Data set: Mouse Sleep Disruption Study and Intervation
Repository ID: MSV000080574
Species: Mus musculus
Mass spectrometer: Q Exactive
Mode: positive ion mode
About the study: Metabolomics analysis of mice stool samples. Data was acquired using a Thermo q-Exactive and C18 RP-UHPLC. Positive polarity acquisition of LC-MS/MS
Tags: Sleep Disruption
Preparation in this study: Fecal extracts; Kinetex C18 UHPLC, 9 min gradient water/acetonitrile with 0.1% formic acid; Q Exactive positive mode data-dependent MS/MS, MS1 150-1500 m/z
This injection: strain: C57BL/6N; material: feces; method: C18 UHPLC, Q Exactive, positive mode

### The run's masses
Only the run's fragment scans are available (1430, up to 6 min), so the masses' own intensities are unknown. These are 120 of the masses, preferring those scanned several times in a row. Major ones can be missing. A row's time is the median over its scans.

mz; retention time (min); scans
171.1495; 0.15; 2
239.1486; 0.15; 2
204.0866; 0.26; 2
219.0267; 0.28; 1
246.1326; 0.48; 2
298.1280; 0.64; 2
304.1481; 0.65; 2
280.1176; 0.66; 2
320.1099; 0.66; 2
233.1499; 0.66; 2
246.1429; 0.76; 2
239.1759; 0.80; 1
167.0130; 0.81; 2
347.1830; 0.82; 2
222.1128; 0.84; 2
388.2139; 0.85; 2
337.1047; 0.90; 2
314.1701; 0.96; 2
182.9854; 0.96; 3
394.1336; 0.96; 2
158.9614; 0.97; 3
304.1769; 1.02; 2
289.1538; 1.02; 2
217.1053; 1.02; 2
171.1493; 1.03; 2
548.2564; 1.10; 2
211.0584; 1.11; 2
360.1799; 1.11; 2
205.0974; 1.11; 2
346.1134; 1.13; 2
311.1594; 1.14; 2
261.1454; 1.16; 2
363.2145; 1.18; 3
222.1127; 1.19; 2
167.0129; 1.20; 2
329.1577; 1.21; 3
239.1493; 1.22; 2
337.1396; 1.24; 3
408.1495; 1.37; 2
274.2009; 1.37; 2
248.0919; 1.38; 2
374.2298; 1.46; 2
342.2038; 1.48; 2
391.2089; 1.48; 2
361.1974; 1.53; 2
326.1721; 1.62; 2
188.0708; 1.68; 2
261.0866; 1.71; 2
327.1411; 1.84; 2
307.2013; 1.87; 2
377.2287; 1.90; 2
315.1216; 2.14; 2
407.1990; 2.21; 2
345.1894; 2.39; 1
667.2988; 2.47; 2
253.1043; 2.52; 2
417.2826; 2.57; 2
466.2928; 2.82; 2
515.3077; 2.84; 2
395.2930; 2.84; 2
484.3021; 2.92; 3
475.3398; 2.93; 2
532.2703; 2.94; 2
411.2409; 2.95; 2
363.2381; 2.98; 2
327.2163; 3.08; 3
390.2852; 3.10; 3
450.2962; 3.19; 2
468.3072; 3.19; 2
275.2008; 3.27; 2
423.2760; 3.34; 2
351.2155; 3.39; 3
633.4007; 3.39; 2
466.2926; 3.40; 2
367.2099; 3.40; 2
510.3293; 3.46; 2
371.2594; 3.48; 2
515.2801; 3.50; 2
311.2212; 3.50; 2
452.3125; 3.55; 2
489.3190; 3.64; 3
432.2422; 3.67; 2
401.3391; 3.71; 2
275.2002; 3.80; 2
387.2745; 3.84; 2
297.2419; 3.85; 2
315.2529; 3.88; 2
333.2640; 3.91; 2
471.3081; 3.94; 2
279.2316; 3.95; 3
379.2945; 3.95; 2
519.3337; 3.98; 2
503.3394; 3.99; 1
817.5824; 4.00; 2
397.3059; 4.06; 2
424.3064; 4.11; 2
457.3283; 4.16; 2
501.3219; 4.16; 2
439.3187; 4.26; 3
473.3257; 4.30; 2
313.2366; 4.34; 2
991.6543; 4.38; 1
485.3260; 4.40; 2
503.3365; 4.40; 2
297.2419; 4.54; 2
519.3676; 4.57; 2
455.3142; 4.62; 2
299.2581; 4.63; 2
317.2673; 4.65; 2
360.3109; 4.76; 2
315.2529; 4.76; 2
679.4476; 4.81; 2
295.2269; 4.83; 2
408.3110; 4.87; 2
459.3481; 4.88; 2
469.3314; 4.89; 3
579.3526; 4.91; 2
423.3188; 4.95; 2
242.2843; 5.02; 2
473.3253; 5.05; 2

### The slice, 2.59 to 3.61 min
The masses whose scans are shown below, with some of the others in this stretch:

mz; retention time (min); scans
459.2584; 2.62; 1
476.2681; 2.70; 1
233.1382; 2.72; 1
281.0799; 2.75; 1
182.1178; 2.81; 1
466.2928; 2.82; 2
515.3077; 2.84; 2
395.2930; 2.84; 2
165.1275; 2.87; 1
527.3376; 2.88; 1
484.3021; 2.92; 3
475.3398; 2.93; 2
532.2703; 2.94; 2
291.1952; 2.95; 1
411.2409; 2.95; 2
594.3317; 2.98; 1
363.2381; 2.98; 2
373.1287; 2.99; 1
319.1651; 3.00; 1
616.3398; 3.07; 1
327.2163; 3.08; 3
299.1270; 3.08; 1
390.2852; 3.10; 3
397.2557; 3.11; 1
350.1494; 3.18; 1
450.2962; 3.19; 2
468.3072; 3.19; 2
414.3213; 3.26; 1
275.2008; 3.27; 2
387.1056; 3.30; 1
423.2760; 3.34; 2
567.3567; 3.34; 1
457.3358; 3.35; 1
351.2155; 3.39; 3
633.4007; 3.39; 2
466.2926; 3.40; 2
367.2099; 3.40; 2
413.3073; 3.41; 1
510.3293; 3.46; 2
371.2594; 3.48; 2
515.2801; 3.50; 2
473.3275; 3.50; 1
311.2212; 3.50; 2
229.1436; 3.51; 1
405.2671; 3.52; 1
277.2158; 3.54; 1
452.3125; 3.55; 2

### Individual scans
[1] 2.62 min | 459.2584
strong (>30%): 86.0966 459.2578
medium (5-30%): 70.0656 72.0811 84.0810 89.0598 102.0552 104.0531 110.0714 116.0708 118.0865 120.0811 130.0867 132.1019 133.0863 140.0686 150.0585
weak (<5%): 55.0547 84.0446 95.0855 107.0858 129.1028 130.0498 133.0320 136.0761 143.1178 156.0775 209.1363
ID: Fragments with one fitting formula: 116.0708 C5H10NO2+, 86.0966 C5H12N+, 84.0810 C5H10N+, 72.0811 C4H10N+, 70.0656 C4H8N+. Often a marker: 86.0966 (leucine or isoleucine immonium), 84.0810 (lysine or pipecolate immonium), 70.0656 (proline immonium); isomers are possible. No confident formula. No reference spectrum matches.

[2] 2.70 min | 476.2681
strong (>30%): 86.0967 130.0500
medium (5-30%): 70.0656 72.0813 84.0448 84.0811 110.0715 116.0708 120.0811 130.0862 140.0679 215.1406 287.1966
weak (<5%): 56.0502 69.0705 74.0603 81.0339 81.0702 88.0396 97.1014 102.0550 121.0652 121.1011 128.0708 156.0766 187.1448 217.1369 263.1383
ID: Fragments with one fitting formula: 130.0500 C5H8NO3+, 86.0967 C5H12N+, 84.0811 C5H10N+, 84.0448 C4H6NO+, 70.0656 C4H8N+. Often a marker: 86.0967 (leucine or isoleucine immonium), 84.0811 (lysine or pipecolate immonium), 84.0448 (glutamate or glutamine fragment); isomers are possible. No confident formula. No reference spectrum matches.

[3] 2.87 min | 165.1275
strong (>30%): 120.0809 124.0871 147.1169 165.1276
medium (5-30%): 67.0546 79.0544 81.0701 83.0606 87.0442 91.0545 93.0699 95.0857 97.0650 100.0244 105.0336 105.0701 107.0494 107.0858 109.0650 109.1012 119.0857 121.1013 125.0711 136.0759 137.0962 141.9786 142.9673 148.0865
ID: Losses from the precursor: H2O to 147.1169, C2H6O to 119.0857. Fragments with one fitting formula: 147.1169 C11H15+, 120.0809 C8H10N+, 119.0857 C9H11+, 105.0701 C8H9+, 81.0701 C6H9+. Often a marker: 120.0809 (phenylalanine immonium); isomers are possible. No confident formula. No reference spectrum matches.

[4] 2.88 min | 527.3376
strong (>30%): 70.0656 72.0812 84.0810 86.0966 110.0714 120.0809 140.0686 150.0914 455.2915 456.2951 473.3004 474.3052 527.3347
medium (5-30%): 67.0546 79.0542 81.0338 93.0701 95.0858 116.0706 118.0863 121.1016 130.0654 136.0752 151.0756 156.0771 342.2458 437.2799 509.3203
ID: Fragments with one fitting formula: 120.0809 C8H10N+, 86.0966 C5H12N+, 84.0810 C5H10N+, 72.0812 C4H10N+, 70.0656 C4H8N+. Often a marker: 120.0809 (phenylalanine immonium), 86.0966 (leucine or isoleucine immonium), 84.0810 (lysine or pipecolate immonium); isomers are possible. No confident formula. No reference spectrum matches.

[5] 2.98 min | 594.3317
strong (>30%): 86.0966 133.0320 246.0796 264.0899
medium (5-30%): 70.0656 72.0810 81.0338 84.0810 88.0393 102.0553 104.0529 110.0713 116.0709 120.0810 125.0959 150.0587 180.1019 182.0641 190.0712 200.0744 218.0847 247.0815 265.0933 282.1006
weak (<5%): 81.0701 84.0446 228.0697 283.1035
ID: Fragments with one fitting formula: 86.0966 C5H12N+, 84.0810 C5H10N+, 81.0338 C5H5O+, 72.0810 C4H10N+, 70.0656 C4H8N+. Often a marker: 86.0966 (leucine or isoleucine immonium), 84.0810 (lysine or pipecolate immonium), 70.0656 (proline immonium); isomers are possible. Formula candidates: C28H52NO10S+ 0.55. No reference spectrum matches.

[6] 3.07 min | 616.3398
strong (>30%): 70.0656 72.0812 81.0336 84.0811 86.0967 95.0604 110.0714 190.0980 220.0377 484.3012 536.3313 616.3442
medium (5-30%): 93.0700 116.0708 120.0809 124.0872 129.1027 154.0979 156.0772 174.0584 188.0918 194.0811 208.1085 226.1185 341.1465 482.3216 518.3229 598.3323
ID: Fragments with one fitting formula: 95.0604 C5H7N2+, 86.0967 C5H12N+, 84.0811 C5H10N+, 72.0812 C4H10N+, 70.0656 C4H8N+. Often a marker: 86.0967 (leucine or isoleucine immonium), 84.0811 (lysine or pipecolate immonium), 70.0656 (proline immonium); isomers are possible. No confident formula. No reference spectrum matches.

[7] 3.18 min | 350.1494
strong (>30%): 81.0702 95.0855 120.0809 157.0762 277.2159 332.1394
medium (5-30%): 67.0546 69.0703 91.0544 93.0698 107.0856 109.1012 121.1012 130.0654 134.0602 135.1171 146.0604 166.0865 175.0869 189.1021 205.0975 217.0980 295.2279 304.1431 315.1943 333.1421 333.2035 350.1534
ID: Losses from the precursor: H2O to 332.1394, CH2O2 to 304.1431. Likely O=C1NC(Cc2ccccc2)C(=O)N2C1CC1(O)c3ccccc3NC21 or a close isomer (C20H19N3O3, [M+H]+).

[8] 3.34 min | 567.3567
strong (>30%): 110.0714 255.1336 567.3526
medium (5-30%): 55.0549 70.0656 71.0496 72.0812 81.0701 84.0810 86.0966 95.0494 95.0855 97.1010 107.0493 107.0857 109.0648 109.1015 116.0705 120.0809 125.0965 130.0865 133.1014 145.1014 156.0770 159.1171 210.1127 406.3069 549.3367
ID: Fragments with one fitting formula: 116.0705 C5H10NO2+, 95.0855 C7H11+, 86.0966 C5H12N+, 84.0810 C5H10N+, 70.0656 C4H8N+. Often a marker: 86.0966 (leucine or isoleucine immonium), 84.0810 (lysine or pipecolate immonium), 70.0656 (proline immonium); isomers are possible. No confident formula. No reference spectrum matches.

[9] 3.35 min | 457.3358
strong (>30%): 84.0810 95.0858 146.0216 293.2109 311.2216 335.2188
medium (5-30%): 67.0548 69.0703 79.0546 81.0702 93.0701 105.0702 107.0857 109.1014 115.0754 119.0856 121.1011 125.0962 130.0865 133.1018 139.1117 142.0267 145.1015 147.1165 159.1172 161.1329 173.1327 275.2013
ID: Fragments with one fitting formula: 147.1165 C11H15+, 107.0857 C8H11+, 95.0858 C7H11+, 84.0810 C5H10N+, 81.0702 C6H9+. Often a marker: 84.0810 (lysine or pipecolate immonium); isomers are possible. No confident formula. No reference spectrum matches.

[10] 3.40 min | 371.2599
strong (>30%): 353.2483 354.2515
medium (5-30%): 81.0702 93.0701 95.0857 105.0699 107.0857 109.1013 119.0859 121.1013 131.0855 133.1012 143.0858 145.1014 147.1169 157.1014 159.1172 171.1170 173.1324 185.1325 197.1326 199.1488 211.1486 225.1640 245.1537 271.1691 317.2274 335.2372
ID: Losses from the precursor: H2O to 353.2483. C24H35O3+; most likely C24H38O5 as [M+H-2H2O]+. No structure assigned.
Possible structures for C24H38O5 [M+H-2H2O]+ (probability):
CC(CCC(=O)O)C1CCC2C3C(=CC(O)C12C)C1(C)CCC(O)CC1CC3O, p=0.12
CC(CCC(=O)O)C1CCC2C3C(=O)C(O)C4CC(O)CCC4(C)C3CCC12C, p=0.10
CC(CCC(=O)O)C1CCC2C3C(O)C=C4CC(O)CCC4(C)C3C(O)CC12C, p=0.03
other, p=0.75

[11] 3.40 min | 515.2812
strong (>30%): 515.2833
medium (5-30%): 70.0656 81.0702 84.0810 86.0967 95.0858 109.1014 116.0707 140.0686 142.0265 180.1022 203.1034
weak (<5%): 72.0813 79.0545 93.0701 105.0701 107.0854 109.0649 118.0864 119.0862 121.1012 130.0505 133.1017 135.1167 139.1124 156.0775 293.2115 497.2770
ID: Fragments with one fitting formula: 116.0707 C5H10NO2+, 109.1014 C8H13+, 95.0858 C7H11+, 84.0810 C5H10N+, 81.0702 C6H9+. Often a marker: 84.0810 (lysine or pipecolate immonium); isomers are possible. No confident formula. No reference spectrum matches.

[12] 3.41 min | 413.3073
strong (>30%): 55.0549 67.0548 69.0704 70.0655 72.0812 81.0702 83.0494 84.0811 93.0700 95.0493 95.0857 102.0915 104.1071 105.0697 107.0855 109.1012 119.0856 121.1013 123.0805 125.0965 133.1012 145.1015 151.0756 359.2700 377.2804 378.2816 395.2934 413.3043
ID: Fragments with one fitting formula: 107.0855 C8H11+, 95.0857 C7H11+, 84.0811 C5H10N+, 81.0702 C6H9+, 72.0812 C4H10N+. Often a marker: 84.0811 (lysine or pipecolate immonium); isomers are possible. No confident formula. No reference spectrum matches.

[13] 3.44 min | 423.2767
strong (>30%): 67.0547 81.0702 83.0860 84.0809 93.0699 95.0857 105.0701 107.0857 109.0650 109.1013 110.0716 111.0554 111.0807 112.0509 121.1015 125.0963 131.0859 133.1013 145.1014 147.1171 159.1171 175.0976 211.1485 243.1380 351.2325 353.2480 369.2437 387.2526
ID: Losses from the precursor: 3 H2O to 369.2437. Fragments with one fitting formula: 109.1013 C8H13+, 107.0857 C8H11+, 95.0857 C7H11+, 83.0860 C6H11+, 81.0702 C6H9+. No confident formula. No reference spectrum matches.

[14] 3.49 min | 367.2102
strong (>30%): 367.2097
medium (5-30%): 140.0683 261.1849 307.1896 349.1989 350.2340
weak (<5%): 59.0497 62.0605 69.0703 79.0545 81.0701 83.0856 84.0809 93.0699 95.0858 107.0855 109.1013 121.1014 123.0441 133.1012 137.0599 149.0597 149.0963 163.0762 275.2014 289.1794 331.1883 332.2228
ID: Losses from the precursor: H2O to 349.1989, C2H4O2 to 307.1896. C18H32NaO6+; most likely C18H32O6 as [M+Na]+. No structure assigned. This scan alone may not settle the call.

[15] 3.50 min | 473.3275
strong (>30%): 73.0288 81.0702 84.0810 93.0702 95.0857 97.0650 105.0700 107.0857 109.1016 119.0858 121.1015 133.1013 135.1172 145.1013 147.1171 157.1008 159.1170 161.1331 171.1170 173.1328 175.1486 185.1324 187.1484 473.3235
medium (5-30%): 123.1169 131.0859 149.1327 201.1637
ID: Fragments with one fitting formula: 147.1171 C11H15+, 119.0858 C9H11+, 107.0857 C8H11+, 95.0857 C7H11+, 81.0702 C6H9+. No confident formula. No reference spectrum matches.

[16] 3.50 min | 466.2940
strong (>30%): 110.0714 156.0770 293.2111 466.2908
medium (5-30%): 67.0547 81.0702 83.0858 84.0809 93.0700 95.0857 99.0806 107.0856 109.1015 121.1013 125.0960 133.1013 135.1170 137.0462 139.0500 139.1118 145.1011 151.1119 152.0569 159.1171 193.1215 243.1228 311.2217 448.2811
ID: Fragments with one fitting formula: 109.1015 C8H13+, 107.0856 C8H11+, 95.0857 C7H11+, 84.0809 C5H10N+, 81.0702 C6H9+. Often a marker: 84.0809 (lysine or pipecolate immonium); isomers are possible. Formula candidates: C24H40N3O6+ 0.25. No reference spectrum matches.

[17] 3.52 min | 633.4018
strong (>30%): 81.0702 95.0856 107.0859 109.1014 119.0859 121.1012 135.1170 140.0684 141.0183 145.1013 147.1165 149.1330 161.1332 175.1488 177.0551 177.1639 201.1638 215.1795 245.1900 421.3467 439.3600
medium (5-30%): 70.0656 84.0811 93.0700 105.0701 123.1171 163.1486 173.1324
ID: Fragments with one fitting formula: 149.1330 C11H17+, 135.1170 C10H15+, 109.1014 C8H13+, 107.0859 C8H11+, 95.0856 C7H11+. No confident formula. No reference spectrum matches.

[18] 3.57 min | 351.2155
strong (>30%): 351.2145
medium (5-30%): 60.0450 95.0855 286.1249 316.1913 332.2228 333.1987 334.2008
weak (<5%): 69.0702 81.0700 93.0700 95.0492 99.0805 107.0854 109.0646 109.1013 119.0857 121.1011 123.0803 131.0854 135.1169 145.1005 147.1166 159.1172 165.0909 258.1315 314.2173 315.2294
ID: Fragments with one fitting formula: 109.1013 C8H13+, 95.0855 C7H11+, 93.0700 C7H9+, 81.0700 C6H9+, 60.0450 C2H6NO+. No confident formula. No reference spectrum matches.

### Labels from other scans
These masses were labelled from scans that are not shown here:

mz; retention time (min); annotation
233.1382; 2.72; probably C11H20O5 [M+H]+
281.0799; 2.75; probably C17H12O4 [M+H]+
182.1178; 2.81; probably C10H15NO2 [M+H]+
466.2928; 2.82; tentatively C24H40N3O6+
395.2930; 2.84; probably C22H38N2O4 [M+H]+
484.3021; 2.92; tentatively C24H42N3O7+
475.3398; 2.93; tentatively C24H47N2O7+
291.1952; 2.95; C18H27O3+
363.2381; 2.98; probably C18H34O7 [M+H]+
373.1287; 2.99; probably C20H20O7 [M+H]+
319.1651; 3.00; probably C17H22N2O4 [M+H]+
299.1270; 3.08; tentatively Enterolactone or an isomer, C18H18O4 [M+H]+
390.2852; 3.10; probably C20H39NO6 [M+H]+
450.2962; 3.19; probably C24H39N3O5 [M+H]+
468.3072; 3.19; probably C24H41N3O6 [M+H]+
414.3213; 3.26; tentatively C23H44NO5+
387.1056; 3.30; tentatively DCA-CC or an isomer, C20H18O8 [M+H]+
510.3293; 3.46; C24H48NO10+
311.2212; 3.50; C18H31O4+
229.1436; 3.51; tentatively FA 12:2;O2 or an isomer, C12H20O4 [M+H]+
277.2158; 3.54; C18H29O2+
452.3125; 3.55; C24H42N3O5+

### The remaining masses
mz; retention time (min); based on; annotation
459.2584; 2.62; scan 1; unknown
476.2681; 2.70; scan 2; unknown
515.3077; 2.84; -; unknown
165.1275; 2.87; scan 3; unknown
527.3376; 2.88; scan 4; unknown
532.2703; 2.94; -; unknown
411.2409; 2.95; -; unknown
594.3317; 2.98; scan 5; unknown
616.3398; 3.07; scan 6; unknown
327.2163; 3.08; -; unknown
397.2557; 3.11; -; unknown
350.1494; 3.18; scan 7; likely O=C1NC(Cc2ccccc2)C(=O)N2C1CC1(O)c3ccccc3NC21 or an isomer, C20H19N3O3 [M+H]+
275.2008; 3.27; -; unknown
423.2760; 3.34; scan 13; unknown
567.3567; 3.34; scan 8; unknown
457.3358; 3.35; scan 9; unknown
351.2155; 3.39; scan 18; unknown
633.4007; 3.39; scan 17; unknown
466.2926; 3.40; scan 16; unknown
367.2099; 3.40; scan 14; probably C18H32O6 [M+Na]+
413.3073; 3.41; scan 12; unknown
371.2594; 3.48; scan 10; probably C24H38O5 [M+H-2H2O]+
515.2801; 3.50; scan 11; unknown
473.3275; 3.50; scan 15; unknown
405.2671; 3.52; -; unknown